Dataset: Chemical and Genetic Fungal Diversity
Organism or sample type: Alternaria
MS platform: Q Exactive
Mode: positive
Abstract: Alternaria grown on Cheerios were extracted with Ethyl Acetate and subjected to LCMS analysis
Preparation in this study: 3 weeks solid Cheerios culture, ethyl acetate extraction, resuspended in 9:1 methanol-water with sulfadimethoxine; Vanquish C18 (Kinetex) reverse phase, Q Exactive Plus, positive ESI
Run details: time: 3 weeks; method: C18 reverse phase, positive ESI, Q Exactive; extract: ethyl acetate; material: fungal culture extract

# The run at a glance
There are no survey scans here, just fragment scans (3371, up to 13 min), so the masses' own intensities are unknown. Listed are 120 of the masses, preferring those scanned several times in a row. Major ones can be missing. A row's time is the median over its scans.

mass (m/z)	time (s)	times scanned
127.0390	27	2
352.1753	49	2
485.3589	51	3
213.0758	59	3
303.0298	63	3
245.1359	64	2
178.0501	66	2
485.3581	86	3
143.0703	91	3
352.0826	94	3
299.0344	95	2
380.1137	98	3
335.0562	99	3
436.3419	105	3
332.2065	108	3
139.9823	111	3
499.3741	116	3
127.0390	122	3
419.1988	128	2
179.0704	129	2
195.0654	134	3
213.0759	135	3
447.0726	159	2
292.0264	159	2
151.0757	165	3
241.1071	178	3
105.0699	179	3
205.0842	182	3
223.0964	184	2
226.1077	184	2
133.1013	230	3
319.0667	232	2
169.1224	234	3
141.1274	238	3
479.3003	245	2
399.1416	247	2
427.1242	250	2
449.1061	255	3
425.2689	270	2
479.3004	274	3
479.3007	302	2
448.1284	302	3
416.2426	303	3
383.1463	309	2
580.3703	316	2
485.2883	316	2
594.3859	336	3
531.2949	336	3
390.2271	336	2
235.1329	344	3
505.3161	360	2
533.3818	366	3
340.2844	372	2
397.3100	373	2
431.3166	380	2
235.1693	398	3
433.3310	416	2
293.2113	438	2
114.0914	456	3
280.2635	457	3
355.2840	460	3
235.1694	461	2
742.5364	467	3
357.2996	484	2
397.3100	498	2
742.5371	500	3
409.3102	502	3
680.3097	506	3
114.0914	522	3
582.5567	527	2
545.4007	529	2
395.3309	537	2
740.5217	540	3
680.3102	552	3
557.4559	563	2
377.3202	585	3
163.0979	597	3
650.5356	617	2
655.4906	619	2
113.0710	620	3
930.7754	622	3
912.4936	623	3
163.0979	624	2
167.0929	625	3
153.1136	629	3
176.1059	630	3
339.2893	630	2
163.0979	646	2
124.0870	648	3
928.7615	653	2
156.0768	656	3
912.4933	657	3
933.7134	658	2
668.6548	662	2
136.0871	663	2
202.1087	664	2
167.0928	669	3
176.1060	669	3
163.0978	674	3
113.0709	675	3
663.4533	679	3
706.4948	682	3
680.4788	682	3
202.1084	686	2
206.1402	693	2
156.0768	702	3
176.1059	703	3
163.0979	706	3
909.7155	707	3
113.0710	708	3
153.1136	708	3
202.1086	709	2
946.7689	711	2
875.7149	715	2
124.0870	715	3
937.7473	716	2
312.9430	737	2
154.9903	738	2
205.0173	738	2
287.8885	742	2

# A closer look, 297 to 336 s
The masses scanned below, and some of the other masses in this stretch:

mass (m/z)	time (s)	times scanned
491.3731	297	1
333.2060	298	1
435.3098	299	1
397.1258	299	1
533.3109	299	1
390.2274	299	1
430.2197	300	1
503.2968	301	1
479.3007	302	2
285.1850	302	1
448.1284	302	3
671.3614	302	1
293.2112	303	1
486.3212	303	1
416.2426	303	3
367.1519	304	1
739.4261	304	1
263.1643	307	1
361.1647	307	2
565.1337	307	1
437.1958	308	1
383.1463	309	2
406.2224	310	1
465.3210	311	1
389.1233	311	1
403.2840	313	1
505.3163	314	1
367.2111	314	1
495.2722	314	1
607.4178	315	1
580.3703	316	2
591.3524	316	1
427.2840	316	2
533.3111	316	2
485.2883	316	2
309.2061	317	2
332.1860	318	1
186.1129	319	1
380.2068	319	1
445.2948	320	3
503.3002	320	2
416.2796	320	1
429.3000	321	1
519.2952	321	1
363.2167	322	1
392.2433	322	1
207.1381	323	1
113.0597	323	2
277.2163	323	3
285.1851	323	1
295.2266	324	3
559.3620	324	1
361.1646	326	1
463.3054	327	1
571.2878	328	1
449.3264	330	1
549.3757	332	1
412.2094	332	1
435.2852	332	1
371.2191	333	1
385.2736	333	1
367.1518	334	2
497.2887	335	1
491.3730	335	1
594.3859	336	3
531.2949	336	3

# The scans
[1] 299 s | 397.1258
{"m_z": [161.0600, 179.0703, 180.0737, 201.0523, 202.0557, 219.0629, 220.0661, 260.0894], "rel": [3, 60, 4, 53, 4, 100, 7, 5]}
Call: Ion C20H22NaO7+, likely [M+Na]+ of C20H22O7; structure open. Estimated probability 0.98.
Assigned peaks:
  179.0703 C10H11O3+
  201.0523 C10H10NaO3+
  219.0629 C10H12NaO4+

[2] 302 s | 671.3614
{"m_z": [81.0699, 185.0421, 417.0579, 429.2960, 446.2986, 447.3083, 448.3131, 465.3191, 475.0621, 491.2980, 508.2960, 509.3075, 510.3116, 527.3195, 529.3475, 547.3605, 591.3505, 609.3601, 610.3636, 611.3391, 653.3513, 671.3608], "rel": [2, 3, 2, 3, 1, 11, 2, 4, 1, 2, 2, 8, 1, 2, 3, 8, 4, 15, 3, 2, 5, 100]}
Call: Ion C32H56NaO13+, likely [M+Na]+ of C32H56O13; structure open. Estimated probability 0.96.
Assigned peaks:
  81.0699 C6H9+
  185.0421 C6H10NaO5+
  447.3083 C25H44NaO5+
  465.3191 C25H46NaO6+
  491.2980 C26H44NaO7+
  509.3075 C26H46NaO8+
  527.3195 C26H48NaO9+
  547.3605 C30H52NaO7+
  591.3505 C31H52NaO9+ (CH4O4 lost)
  609.3601 C31H54NaO10+ (CH2O3 lost)
  611.3391 C30H52NaO11+ (C2H4O2 lost)
  653.3513 C32H54NaO12+ (H2O lost)
  671.3608 C32H56NaO13+ precursor

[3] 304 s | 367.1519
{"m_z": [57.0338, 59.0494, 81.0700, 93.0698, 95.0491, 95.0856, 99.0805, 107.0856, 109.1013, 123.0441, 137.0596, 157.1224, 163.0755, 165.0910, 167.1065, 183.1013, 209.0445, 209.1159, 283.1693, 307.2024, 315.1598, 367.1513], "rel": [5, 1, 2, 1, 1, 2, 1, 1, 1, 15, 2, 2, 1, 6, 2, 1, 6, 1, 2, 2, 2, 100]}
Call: Ion C20H24NaO5+, likely [M+Na]+ of C20H24O5; structure open. Estimated probability 0.90.
Assigned peaks:
  57.0338 C3H5O+
  59.0494 C3H7O+
  81.0700 C6H9+
  93.0698 C7H9+
  95.0491 C6H7O+
  95.0856 C7H11+
  99.0805 C6H11O+
  107.0856 C8H11+
  109.1013 C8H13+
  123.0441 C7H7O2+
  137.0596 C8H9O2+
  157.1224 C9H17O2+
  163.0755 C10H11O2+
  165.0910 C10H13O2+
  167.1065 C10H15O2+
  183.1013 C10H15O3+
  209.0445 C10H9O5+
  283.1693 C19H23O2+ (CHNaO3 lost)
  315.1598 C19H23O4+ (CHNaO lost)
  367.1513 C20H24NaO5+ precursor

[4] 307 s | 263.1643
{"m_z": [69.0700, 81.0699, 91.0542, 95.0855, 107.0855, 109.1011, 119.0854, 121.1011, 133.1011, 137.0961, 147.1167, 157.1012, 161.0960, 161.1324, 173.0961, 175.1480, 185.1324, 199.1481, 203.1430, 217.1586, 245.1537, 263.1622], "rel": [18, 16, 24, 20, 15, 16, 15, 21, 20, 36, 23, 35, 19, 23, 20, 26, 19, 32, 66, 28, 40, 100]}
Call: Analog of Damsin (C=C1C(=O)OC2C1CCC(C)C1CCC(=O)C12C); mass difference +14.0157, +CH2. Ion C16H23O3+, neutral C16H22O3. The scaffold is a hypothesis.
Assigned peaks:
  81.0699 C6H9+
  91.0542 C7H7+
  95.0855 C7H11+
  107.0855 C8H11+
  109.1011 C8H13+
  119.0854 C9H11+
  121.1011 C9H13+
  133.1011 C10H13+
  137.0961 C9H13O+
  147.1167 C11H15+
  157.1012 C12H13+
  161.0960 C11H13O+
  161.1324 C12H17+
  173.0961 C12H13O+ (C4H10O2 lost)
  175.1480 C13H19+ (C3H4O3 lost)
  185.1324 C14H17+ (C2H6O3 lost)
  199.1481 C15H19+ (CH2O2 + H2O lost)
  203.1430 C14H19O+ (C2H4O2 lost)
  217.1586 C15H21O+ (CH2O2 lost)
  245.1537 C16H21O2+ (H2O lost)
  263.1622 C16H23O3+ precursor

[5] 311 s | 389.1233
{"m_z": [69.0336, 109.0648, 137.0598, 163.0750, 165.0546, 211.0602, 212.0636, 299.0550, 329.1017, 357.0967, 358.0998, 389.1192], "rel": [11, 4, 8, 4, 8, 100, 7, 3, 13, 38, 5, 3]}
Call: 3-O-methylfunicone, C20H20O8, [M+H]+, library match (level 2). SMILES CC=Cc1occ(C(=O)c2c(OC)cc(OC)cc2C(=O)OC)c(=O)c1OC.
Assigned peaks:
  69.0336 C4H5O+
  109.0648 C7H9O+
  137.0598 C8H9O2+
  165.0546 C9H9O3+ (piece *c1coc(C=CC)c(OC)c1=O)
  211.0602 C10H11O5+
  299.0550 C16H11O6+ (C4H10O2 lost)
  329.1017 C18H17O6+ (piece *c1cc(OC)cc(OC)c1C(=O)c1coc(C=CC)c(OC)c1=O)
  357.0967 C19H17O7+ (CH4O lost)
  389.1192 C20H21O8+ precursor

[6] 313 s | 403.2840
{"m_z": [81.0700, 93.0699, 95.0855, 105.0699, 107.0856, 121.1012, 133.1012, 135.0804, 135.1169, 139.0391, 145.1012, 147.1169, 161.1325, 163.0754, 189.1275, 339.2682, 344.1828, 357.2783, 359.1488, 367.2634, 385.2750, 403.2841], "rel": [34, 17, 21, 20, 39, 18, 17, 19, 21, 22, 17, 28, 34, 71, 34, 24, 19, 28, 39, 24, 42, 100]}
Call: Composition C25H39O4+; not identified further. Estimated probability 0.97.
Assigned peaks:
  81.0700 C6H9+
  93.0699 C7H9+
  95.0855 C7H11+
  105.0699 C8H9+
  107.0856 C8H11+
  121.1012 C9H13+
  133.1012 C10H13+
  135.0804 C9H11O+
  135.1169 C10H15+
  139.0391 C7H7O3+
  145.1012 C11H13+
  147.1169 C11H15+
  161.1325 C12H17+
  163.0754 C10H11O2+
  189.1275 C13H17O+
  339.2682 C24H35O+ (CH2O2 + H2O lost)
  357.2783 C24H37O2+ (CH2O2 lost)
  367.2634 C25H35O2+ (2 H2O lost)
  385.2750 C25H37O3+ (H2O lost)
  403.2841 C25H39O4+ precursor

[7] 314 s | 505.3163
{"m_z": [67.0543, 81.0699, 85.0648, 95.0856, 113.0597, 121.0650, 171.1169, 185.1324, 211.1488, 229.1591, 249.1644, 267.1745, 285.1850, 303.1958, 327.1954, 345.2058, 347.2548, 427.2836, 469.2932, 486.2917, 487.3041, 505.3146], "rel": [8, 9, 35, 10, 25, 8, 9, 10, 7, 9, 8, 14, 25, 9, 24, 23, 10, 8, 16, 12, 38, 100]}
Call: Composition C29H45O7+; not identified further. Estimated probability 0.99.
Assigned peaks:
  67.0543 C5H7+
  81.0699 C6H9+
  85.0648 C5H9O+
  95.0856 C7H11+
  113.0597 C6H9O2+
  121.0650 C8H9O+
  171.1169 C13H15+
  185.1324 C14H17+
  211.1488 C16H19+
  229.1591 C16H21O+
  249.1644 C19H21+
  267.1745 C19H23O+
  285.1850 C19H25O2+
  303.1958 C19H27O3+
  327.1954 C21H27O3+
  345.2058 C21H29O4+
  427.2836 C27H39O4+ (C2H6O3 lost)
  487.3041 C29H43O6+ (H2O lost)
  505.3146 C29H45O7+ precursor

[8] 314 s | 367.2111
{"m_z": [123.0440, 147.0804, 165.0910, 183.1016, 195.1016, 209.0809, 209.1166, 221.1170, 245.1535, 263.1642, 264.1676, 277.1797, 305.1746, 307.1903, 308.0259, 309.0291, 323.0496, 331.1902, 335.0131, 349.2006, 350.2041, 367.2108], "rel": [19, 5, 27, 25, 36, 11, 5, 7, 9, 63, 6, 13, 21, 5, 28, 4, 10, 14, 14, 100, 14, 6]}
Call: Composition C20H31O6+; not identified further. Estimated probability 0.97.
Assigned peaks:
  123.0440 C7H7O2+
  147.0804 C10H11O+
  165.0910 C10H13O2+
  183.1016 C10H15O3+
  195.1016 C11H15O3+
  209.0809 C11H13O4+
  209.1166 C12H17O3+
  221.1170 C13H17O3+
  245.1535 C16H21O2+
  263.1642 C16H23O3+
  277.1797 C17H25O3+ (C3H6O3 lost)
  305.1746 C18H25O4+ (C2H6O2 lost)
  307.1903 C18H27O4+ (C2H4O2 lost)
  331.1902 C20H27O4+ (2 H2O lost)
  349.2006 C20H29O5+ (H2O lost)
  367.2108 C20H31O6+ precursor

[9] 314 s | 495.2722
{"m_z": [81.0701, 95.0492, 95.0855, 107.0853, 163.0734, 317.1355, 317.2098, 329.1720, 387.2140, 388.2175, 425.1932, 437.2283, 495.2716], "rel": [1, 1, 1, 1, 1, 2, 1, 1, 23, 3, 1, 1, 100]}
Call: Ion C28H40NaO6+, likely [M+Na]+ of C28H40O6; structure open. Estimated probability 0.96.
Assigned peaks:
  81.0701 C6H9+
  317.1355 C16H22NaO5+
  317.2098 C18H30NaO3+
  329.1720 C18H26NaO4+
  387.2140 C21H32NaO5+
  425.1932 C23H30NaO6+ (C5H10 lost)
  495.2716 C28H40NaO6+ precursor

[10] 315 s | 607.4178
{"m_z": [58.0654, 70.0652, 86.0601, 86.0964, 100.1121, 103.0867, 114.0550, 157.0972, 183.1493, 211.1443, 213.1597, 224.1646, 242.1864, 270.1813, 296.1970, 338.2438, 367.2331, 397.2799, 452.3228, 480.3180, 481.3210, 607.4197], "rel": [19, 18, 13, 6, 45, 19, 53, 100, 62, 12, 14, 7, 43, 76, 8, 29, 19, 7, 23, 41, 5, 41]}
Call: Ion C31H55N6O6+, likely [M+H]+ of C31H54N6O6; structure open. Estimated probability 0.99.
Assigned peaks:
  58.0654 C3H8N+
  70.0652 C4H8N+
  86.0601 C4H8NO+
  86.0964 C5H12N+
  100.1121 C6H14N+
  103.0867 C4H11N2O+
  114.0550 C5H8NO2+
  157.0972 C7H13N2O2+
  183.1493 C10H19N2O+
  211.1443 C11H19N2O2+
  213.1597 C11H21N2O2+
  224.1646 C13H22NO2+
  242.1864 C12H24N3O2+
  270.1813 C13H24N3O3+
  296.1970 C15H26N3O3+
  338.2438 C18H32N3O3+
  367.2331 C18H31N4O4+
  397.2799 C20H37N4O4+
  452.3228 C23H42N5O4+
  480.3180 C24H42N5O5+
  607.4197 C31H55N6O6+ precursor

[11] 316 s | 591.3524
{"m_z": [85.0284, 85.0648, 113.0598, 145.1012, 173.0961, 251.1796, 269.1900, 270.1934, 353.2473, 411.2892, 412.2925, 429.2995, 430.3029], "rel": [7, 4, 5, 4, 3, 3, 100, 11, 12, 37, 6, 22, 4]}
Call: Ion C33H51O9+, likely [M+H]+ of C33H50O9; structure open. Estimated probability 0.98.
Assigned peaks:
  85.0284 C4H5O2+
  85.0648 C5H9O+
  113.0598 C6H9O2+
  145.1012 C11H13+
  269.1900 C19H25O+
  353.2473 C24H33O2+
  411.2892 C27H39O3+
  429.2995 C27H41O4+

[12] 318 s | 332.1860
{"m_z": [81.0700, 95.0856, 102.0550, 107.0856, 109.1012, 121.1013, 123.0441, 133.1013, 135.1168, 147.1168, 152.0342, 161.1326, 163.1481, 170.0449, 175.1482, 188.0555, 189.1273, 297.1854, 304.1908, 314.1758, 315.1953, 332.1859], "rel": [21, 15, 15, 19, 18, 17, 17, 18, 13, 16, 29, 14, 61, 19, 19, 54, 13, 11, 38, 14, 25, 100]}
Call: Composition C19H26NO4+; not identified further. Estimated probability 0.99.
Assigned peaks:
  81.0700 C6H9+
  95.0856 C7H11+
  102.0550 C4H8NO2+
  107.0856 C8H11+
  109.1012 C8H13+
  121.1013 C9H13+
  123.0441 C7H7O2+
  133.1013 C10H13+
  135.1168 C10H15+
  147.1168 C11H15+
  152.0342 C7H6NO3+
  161.1326 C12H17+
  163.1481 C12H19+
  170.0449 C7H8NO4+
  175.1482 C13H19+
  189.1273 C13H17O+
  304.1908 C18H26NO3+ (CO lost)
  314.1758 C19H24NO3+ (H2O lost)
  332.1859 C19H26NO4+ precursor

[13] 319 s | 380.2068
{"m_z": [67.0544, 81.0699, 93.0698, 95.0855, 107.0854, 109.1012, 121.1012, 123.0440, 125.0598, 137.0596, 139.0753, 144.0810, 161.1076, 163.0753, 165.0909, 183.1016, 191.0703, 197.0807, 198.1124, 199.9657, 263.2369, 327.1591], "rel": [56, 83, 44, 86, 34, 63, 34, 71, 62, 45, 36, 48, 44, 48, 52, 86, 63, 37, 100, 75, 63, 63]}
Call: Composition C20H30NO6+; not identified further. Estimated probability 1.00.
Assigned peaks:
  67.0544 C5H7+
  81.0699 C6H9+
  93.0698 C7H9+
  95.0855 C7H11+
  107.0854 C8H11+
  109.1012 C8H13+
  121.1012 C9H13+
  123.0440 C7H7O2+
  125.0598 C7H9O2+
  137.0596 C8H9O2+
  139.0753 C8H11O2+
  163.0753 C10H11O2+
  165.0909 C10H13O2+
  183.1016 C10H15O3+
  191.0703 C11H11O3+
  197.0807 C10H13O4+
  198.1124 C10H16NO3+
  327.1591 C20H23O4+ (2 H2O + NH3 lost)

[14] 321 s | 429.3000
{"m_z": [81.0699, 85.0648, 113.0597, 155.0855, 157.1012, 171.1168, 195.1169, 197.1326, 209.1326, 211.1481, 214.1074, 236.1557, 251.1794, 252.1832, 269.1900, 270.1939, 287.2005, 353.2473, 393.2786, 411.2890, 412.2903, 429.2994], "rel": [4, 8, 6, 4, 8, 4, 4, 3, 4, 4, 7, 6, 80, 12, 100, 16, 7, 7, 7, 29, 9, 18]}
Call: Composition C27H41O4+; not identified further. Estimated probability 0.99.
Assigned peaks:
  85.0648 C5H9O+
  113.0597 C6H9O2+
  157.1012 C12H13+
  171.1168 C13H15+
  195.1169 C15H15+
  251.1794 C19H23+
  269.1900 C19H25O+
  287.2005 C19H27O2+
  353.2473 C24H33O2+ (C3H8O2 lost)
  393.2786 C27H37O2+ (2 H2O lost)
  411.2890 C27H39O3+ (H2O lost)
  429.2994 C27H41O4+ precursor

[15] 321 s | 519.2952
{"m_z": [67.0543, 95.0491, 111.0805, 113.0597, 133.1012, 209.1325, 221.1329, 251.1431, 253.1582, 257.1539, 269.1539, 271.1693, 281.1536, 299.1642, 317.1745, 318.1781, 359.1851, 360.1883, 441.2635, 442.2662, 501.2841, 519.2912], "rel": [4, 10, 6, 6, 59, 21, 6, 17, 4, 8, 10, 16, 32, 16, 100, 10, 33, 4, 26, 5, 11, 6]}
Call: Composition C29H43O8+; not identified further. Estimated probability 0.99. Class: Steroids and steroid derivatives.
Assigned peaks:
  67.0543 C5H7+
  95.0491 C6H7O+
  111.0805 C7H11O+
  113.0597 C6H9O2+
  133.1012 C10H13+
  209.1325 C16H17+
  221.1329 C17H17+
  251.1431 C18H19O+
  253.1582 C18H21O+
  257.1539 C17H21O2+
  269.1539 C18H21O2+
  271.1693 C18H23O2+
  281.1536 C19H21O2+
  299.1642 C19H23O3+
  317.1745 C19H25O4+
  359.1851 C21H27O5+
  441.2635 C27H37O5+ (C2H6O3 lost)
  501.2841 C29H41O7+ (H2O lost)
  519.2912 C29H43O8+ precursor

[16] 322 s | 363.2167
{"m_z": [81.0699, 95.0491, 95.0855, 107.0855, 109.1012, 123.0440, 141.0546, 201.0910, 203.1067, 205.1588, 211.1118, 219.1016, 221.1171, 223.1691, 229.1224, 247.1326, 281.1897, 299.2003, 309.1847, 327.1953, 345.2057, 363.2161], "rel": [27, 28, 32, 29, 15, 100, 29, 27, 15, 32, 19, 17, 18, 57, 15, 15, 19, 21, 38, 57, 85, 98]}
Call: Composition C21H31O5+; not identified further. Estimated probability 1.00.
Assigned peaks:
  81.0699 C6H9+
  95.0491 C6H7O+
  95.0855 C7H11+
  107.0855 C8H11+
  109.1012 C8H13+
  123.0440 C7H7O2+
  141.0546 C7H9O3+
  201.0910 C13H13O2+
  203.1067 C13H15O2+
  205.1588 C14H21O+
  219.1016 C13H15O3+
  221.1171 C13H17O3+
  223.1691 C14H23O2+
  229.1224 C15H17O2+
  247.1326 C15H19O3+
  281.1897 C20H25O+
  299.2003 C20H27O2+ (CH2O2 + H2O lost)
  309.1847 C21H25O2+ (3 H2O lost)
  327.1953 C21H27O3+ (2 H2O lost)
  345.2057 C21H29O4+ (H2O lost)
  363.2161 C21H31O5+ precursor

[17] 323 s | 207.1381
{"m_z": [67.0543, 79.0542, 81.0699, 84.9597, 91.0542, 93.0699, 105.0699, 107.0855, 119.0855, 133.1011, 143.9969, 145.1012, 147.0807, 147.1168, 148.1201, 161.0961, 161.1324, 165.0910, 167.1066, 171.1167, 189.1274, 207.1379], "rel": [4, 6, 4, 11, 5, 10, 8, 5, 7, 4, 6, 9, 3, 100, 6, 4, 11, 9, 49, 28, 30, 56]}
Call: Composition C13H19O2+; not identified further. Estimated probability 1.00.
Assigned peaks:
  67.0543 C5H7+
  79.0542 C6H7+
  81.0699 C6H9+
  91.0542 C7H7+
  93.0699 C7H9+
  105.0699 C8H9+
  107.0855 C8H11+
  119.0855 C9H11+ (C4H8O2 lost)
  133.1011 C10H13+ (C3H6O2 lost)
  145.1012 C11H13+ (C2H6O2 lost)
  147.1168 C11H15+ (C2H4O2 lost)
  161.0961 C11H13O+ (C2H6O lost)
  161.1324 C12H17+ (CH2O2 lost)
  165.0910 C10H13O2+ (C3H6 lost)
  167.1066 C10H15O2+ (C3H4 lost)
  171.1167 C13H15+ (2 H2O lost)
  189.1274 C13H17O+ (H2O lost)
  207.1379 C13H19O2+ precursor

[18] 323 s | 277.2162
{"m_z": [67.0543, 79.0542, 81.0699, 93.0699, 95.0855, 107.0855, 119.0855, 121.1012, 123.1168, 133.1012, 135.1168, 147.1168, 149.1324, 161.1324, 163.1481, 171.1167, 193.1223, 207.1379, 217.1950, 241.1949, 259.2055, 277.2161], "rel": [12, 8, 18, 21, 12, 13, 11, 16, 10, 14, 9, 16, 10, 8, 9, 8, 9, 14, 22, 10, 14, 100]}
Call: Composition C18H29O2+; not identified further. Estimated probability 1.00.
Assigned peaks:
  67.0543 C5H7+
  79.0542 C6H7+
  81.0699 C6H9+
  93.0699 C7H9+
  95.0855 C7H11+
  107.0855 C8H11+
  119.0855 C9H11+
  121.1012 C9H13+
  123.1168 C9H15+
  133.1012 C10H13+
  135.1168 C10H15+
  147.1168 C11H15+
  149.1324 C11H17+
  161.1324 C12H17+
  163.1481 C12H19+
  193.1223 C12H17O2+ (C6H12 lost)
  207.1379 C13H19O2+ (C5H10 lost)
  217.1950 C16H25+ (C2H4O2 lost)
  241.1949 C18H25+ (2 H2O lost)
  259.2055 C18H27O+ (H2O lost)
  277.2161 C18H29O2+ precursor

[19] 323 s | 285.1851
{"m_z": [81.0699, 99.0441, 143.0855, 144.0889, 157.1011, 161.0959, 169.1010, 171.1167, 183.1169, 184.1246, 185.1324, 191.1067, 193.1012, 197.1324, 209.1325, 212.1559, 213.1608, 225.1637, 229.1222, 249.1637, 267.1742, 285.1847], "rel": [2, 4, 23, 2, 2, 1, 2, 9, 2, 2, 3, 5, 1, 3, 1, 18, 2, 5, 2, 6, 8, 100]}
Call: Composition C19H25O2+; not identified further. Estimated probability 0.96.
Assigned peaks:
  81.0699 C6H9+
  99.0441 C5H7O2+
  143.0855 C11H11+
  157.1011 C12H13+
  161.0959 C11H13O+
  169.1010 C13H13+
  171.1167 C13H15+
  183.1169 C14H15+
  185.1324 C14H17+
  191.1067 C12H15O2+ (C7H10 lost)
  197.1324 C15H17+ (C4H8O2 lost)
  209.1325 C16H17+ (C3H8O2 lost)
  212.1559 C16H20+•
  225.1637 C17H21+ (C2H4O2 lost)
  229.1222 C15H17O2+ (C4H8 lost)
  249.1637 C19H21+ (2 H2O lost)
  267.1742 C19H23O+ (H2O lost)
  285.1847 C19H25O2+ precursor

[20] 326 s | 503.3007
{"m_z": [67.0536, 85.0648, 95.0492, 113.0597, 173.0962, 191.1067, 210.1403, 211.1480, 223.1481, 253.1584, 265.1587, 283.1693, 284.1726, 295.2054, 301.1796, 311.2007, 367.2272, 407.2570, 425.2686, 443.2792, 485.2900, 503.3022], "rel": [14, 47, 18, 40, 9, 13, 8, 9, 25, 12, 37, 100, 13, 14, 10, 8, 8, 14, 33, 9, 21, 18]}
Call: Composition C29H43O7+; not identified further. Estimated probability 1.00.
Assigned peaks:
  67.0536 C5H7+
  85.0648 C5H9O+
  95.0492 C6H7O+
  113.0597 C6H9O2+
  173.0962 C12H13O+
  191.1067 C12H15O2+
  211.1480 C16H19+
  223.1481 C17H19+
  253.1584 C18H21O+
  265.1587 C19H21O+
  283.1693 C19H23O2+
  295.2054 C21H27O+
  301.1796 C19H25O3+
  311.2007 C21H27O2+
  367.2272 C24H31O3+
  407.2570 C27H35O3+
  425.2686 C27H37O4+ (C2H6O3 lost)
  443.2792 C27H39O5+ (C2H4O2 lost)
  485.2900 C29H41O6+ (H2O lost)
  503.3022 C29H43O7+ precursor

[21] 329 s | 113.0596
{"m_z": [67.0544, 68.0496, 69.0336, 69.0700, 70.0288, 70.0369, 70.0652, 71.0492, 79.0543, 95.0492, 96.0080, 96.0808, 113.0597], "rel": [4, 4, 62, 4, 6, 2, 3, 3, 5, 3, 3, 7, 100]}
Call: Composition C6H9O2+; not identified further. Estimated probability 1.00.
Assigned peaks:
  67.0544 C5H7+ (CH2O2 lost)
  69.0336 C4H5O+ (C2H4O lost)
  69.0700 C5H9+ (CO2 lost)
  71.0492 C4H7O+ (C2H2O lost)
  95.0492 C6H7O+ (H2O lost)
  113.0597 C6H9O2+ precursor
Ranked candidates for C6H10O3 [M+H-H2O]+:
  (Hydroxyethyl)methacrylate, C=C(C)C(=O)OCCO, p=0.39
  something else, p=0.61

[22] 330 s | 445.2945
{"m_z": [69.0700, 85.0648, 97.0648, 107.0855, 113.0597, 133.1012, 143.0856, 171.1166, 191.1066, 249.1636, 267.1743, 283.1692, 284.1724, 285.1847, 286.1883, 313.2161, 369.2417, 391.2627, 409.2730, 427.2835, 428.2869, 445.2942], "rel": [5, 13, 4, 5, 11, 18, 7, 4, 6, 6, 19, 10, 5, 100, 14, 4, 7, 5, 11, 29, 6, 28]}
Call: Composition C27H41O5+; not identified further. Estimated probability 1.00.
Assigned peaks:
  69.0700 C5H9+
  85.0648 C5H9O+
  97.0648 C6H9O+
  107.0855 C8H11+
  113.0597 C6H9O2+
  133.1012 C10H13+
  143.0856 C11H11+
  171.1166 C13H15+
  191.1066 C12H15O2+
  267.1743 C19H23O+
  283.1692 C19H23O2+
  285.1847 C19H25O2+
  313.2161 C21H29O2+
  369.2417 C24H33O3+ (C3H8O2 lost)
  391.2627 C27H35O2+ (3 H2O lost)
  409.2730 C27H37O3+ (2 H2O lost)
  427.2835 C27H39O4+ (H2O lost)
  445.2942 C27H41O5+ precursor

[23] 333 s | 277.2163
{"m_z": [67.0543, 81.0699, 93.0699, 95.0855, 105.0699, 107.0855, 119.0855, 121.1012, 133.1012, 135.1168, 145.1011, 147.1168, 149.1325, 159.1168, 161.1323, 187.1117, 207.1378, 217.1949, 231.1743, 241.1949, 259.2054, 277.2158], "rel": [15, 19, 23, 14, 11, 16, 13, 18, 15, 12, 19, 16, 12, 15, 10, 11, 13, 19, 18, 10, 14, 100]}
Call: Composition C18H29O2+; not identified further. Estimated probability 1.00.
Assigned peaks:
  67.0543 C5H7+
  81.0699 C6H9+
  93.0699 C7H9+
  95.0855 C7H11+
  105.0699 C8H9+
  107.0855 C8H11+
  119.0855 C9H11+
  121.1012 C9H13+
  133.1012 C10H13+
  135.1168 C10H15+
  145.1011 C11H13+
  147.1168 C11H15+
  149.1325 C11H17+
  159.1168 C12H15+
  161.1323 C12H17+
  207.1378 C13H19O2+ (C5H10 lost)
  217.1949 C16H25+ (C2H4O2 lost)
  231.1743 C16H23O+ (C2H6O lost)
  241.1949 C18H25+ (2 H2O lost)
  259.2054 C18H27O+ (H2O lost)
  277.2158 C18H29O2+ precursor

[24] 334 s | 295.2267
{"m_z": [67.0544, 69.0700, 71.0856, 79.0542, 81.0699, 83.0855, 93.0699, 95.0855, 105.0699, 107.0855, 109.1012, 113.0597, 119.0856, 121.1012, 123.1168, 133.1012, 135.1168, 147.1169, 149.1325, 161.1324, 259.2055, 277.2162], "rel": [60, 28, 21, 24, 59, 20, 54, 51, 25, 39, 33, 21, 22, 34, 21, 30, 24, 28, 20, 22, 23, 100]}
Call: Composition C18H31O3+; not identified further. Estimated probability 1.00.
Assigned peaks:
  67.0544 C5H7+
  69.0700 C5H9+
  71.0856 C5H11+
  79.0542 C6H7+
  81.0699 C6H9+
  83.0855 C6H11+
  93.0699 C7H9+
  95.0855 C7H11+
  105.0699 C8H9+
  107.0855 C8H11+
  109.1012 C8H13+
  113.0597 C6H9O2+
  119.0856 C9H11+
  121.1012 C9H13+
  123.1168 C9H15+
  133.1012 C10H13+
  135.1168 C10H15+
  147.1169 C11H15+
  149.1325 C11H17+
  161.1324 C12H17+
  259.2055 C18H27O+ (2 H2O lost)
  277.2162 C18H29O2+ (H2O lost)

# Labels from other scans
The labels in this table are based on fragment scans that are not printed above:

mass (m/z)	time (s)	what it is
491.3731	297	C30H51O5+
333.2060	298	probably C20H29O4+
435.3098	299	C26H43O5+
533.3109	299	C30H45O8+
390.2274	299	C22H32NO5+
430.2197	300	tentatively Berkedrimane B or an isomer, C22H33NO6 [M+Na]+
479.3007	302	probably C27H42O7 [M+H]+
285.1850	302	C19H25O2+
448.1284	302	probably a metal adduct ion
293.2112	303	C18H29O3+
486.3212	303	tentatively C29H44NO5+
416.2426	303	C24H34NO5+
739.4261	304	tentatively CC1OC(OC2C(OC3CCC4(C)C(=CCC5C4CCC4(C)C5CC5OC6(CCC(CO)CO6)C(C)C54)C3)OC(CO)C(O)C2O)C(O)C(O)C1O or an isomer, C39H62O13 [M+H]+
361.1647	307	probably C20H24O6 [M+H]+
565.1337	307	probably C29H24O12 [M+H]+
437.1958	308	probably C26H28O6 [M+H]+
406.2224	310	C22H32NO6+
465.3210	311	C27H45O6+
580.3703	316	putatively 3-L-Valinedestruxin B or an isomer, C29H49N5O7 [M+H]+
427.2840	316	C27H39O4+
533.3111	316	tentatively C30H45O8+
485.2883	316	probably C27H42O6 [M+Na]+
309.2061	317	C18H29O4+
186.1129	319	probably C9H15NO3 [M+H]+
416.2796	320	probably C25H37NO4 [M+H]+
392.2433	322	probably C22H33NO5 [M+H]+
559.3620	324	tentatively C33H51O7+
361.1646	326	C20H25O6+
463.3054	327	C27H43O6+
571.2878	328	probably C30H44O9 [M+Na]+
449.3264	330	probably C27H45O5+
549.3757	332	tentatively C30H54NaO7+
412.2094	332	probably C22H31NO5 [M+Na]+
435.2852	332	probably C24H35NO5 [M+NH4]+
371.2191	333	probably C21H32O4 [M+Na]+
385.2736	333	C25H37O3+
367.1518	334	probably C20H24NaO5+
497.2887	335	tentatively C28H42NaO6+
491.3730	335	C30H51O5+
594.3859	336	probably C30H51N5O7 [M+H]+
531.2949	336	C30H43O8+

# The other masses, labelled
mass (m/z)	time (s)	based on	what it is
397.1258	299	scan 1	probably C20H22O7 [M+Na]+
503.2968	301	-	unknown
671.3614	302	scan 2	probably C32H56O13 [M+Na]+
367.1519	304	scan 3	probably C20H24O5 [M+Na]+
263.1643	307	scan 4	C16H23O3+
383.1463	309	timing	probably [M+Na]+ of the molecule that gives 361.1647 (C20H24O6)
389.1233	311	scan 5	putatively 3-O-methylfunicone, C20H20O8 [M+H]+
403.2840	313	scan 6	C25H39O4+
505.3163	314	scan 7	C29H45O7+
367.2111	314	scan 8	C20H31O6+
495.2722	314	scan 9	probably C28H40O6 [M+Na]+
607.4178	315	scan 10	probably C31H54N6O6 [M+H]+
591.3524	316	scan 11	probably C33H50O9 [M+H]+
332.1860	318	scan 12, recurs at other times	C19H26NO4+ (perhaps background, or a peak's tail)
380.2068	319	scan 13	C20H30NO6+
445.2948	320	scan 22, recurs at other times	C27H41O5+ (perhaps background, or a peak's tail)
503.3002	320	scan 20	C29H43O7+
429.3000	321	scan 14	C27H41O4+
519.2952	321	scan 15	C29H43O8+
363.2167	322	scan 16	C21H31O5+
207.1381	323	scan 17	C13H19O2+
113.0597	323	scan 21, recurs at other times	C6H9O2+ (perhaps background, or a peak's tail)
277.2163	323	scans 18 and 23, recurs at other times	C18H29O2+ (perhaps background, or a peak's tail)
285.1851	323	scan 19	C19H25O2+
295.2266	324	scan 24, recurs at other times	C18H31O3+ (perhaps background, or a peak's tail)

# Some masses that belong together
- At 307 s, 2 masses probably come from one molecule, C20H24O6: 361.1647 [M+H]+ and 383.1463 [M+Na]+.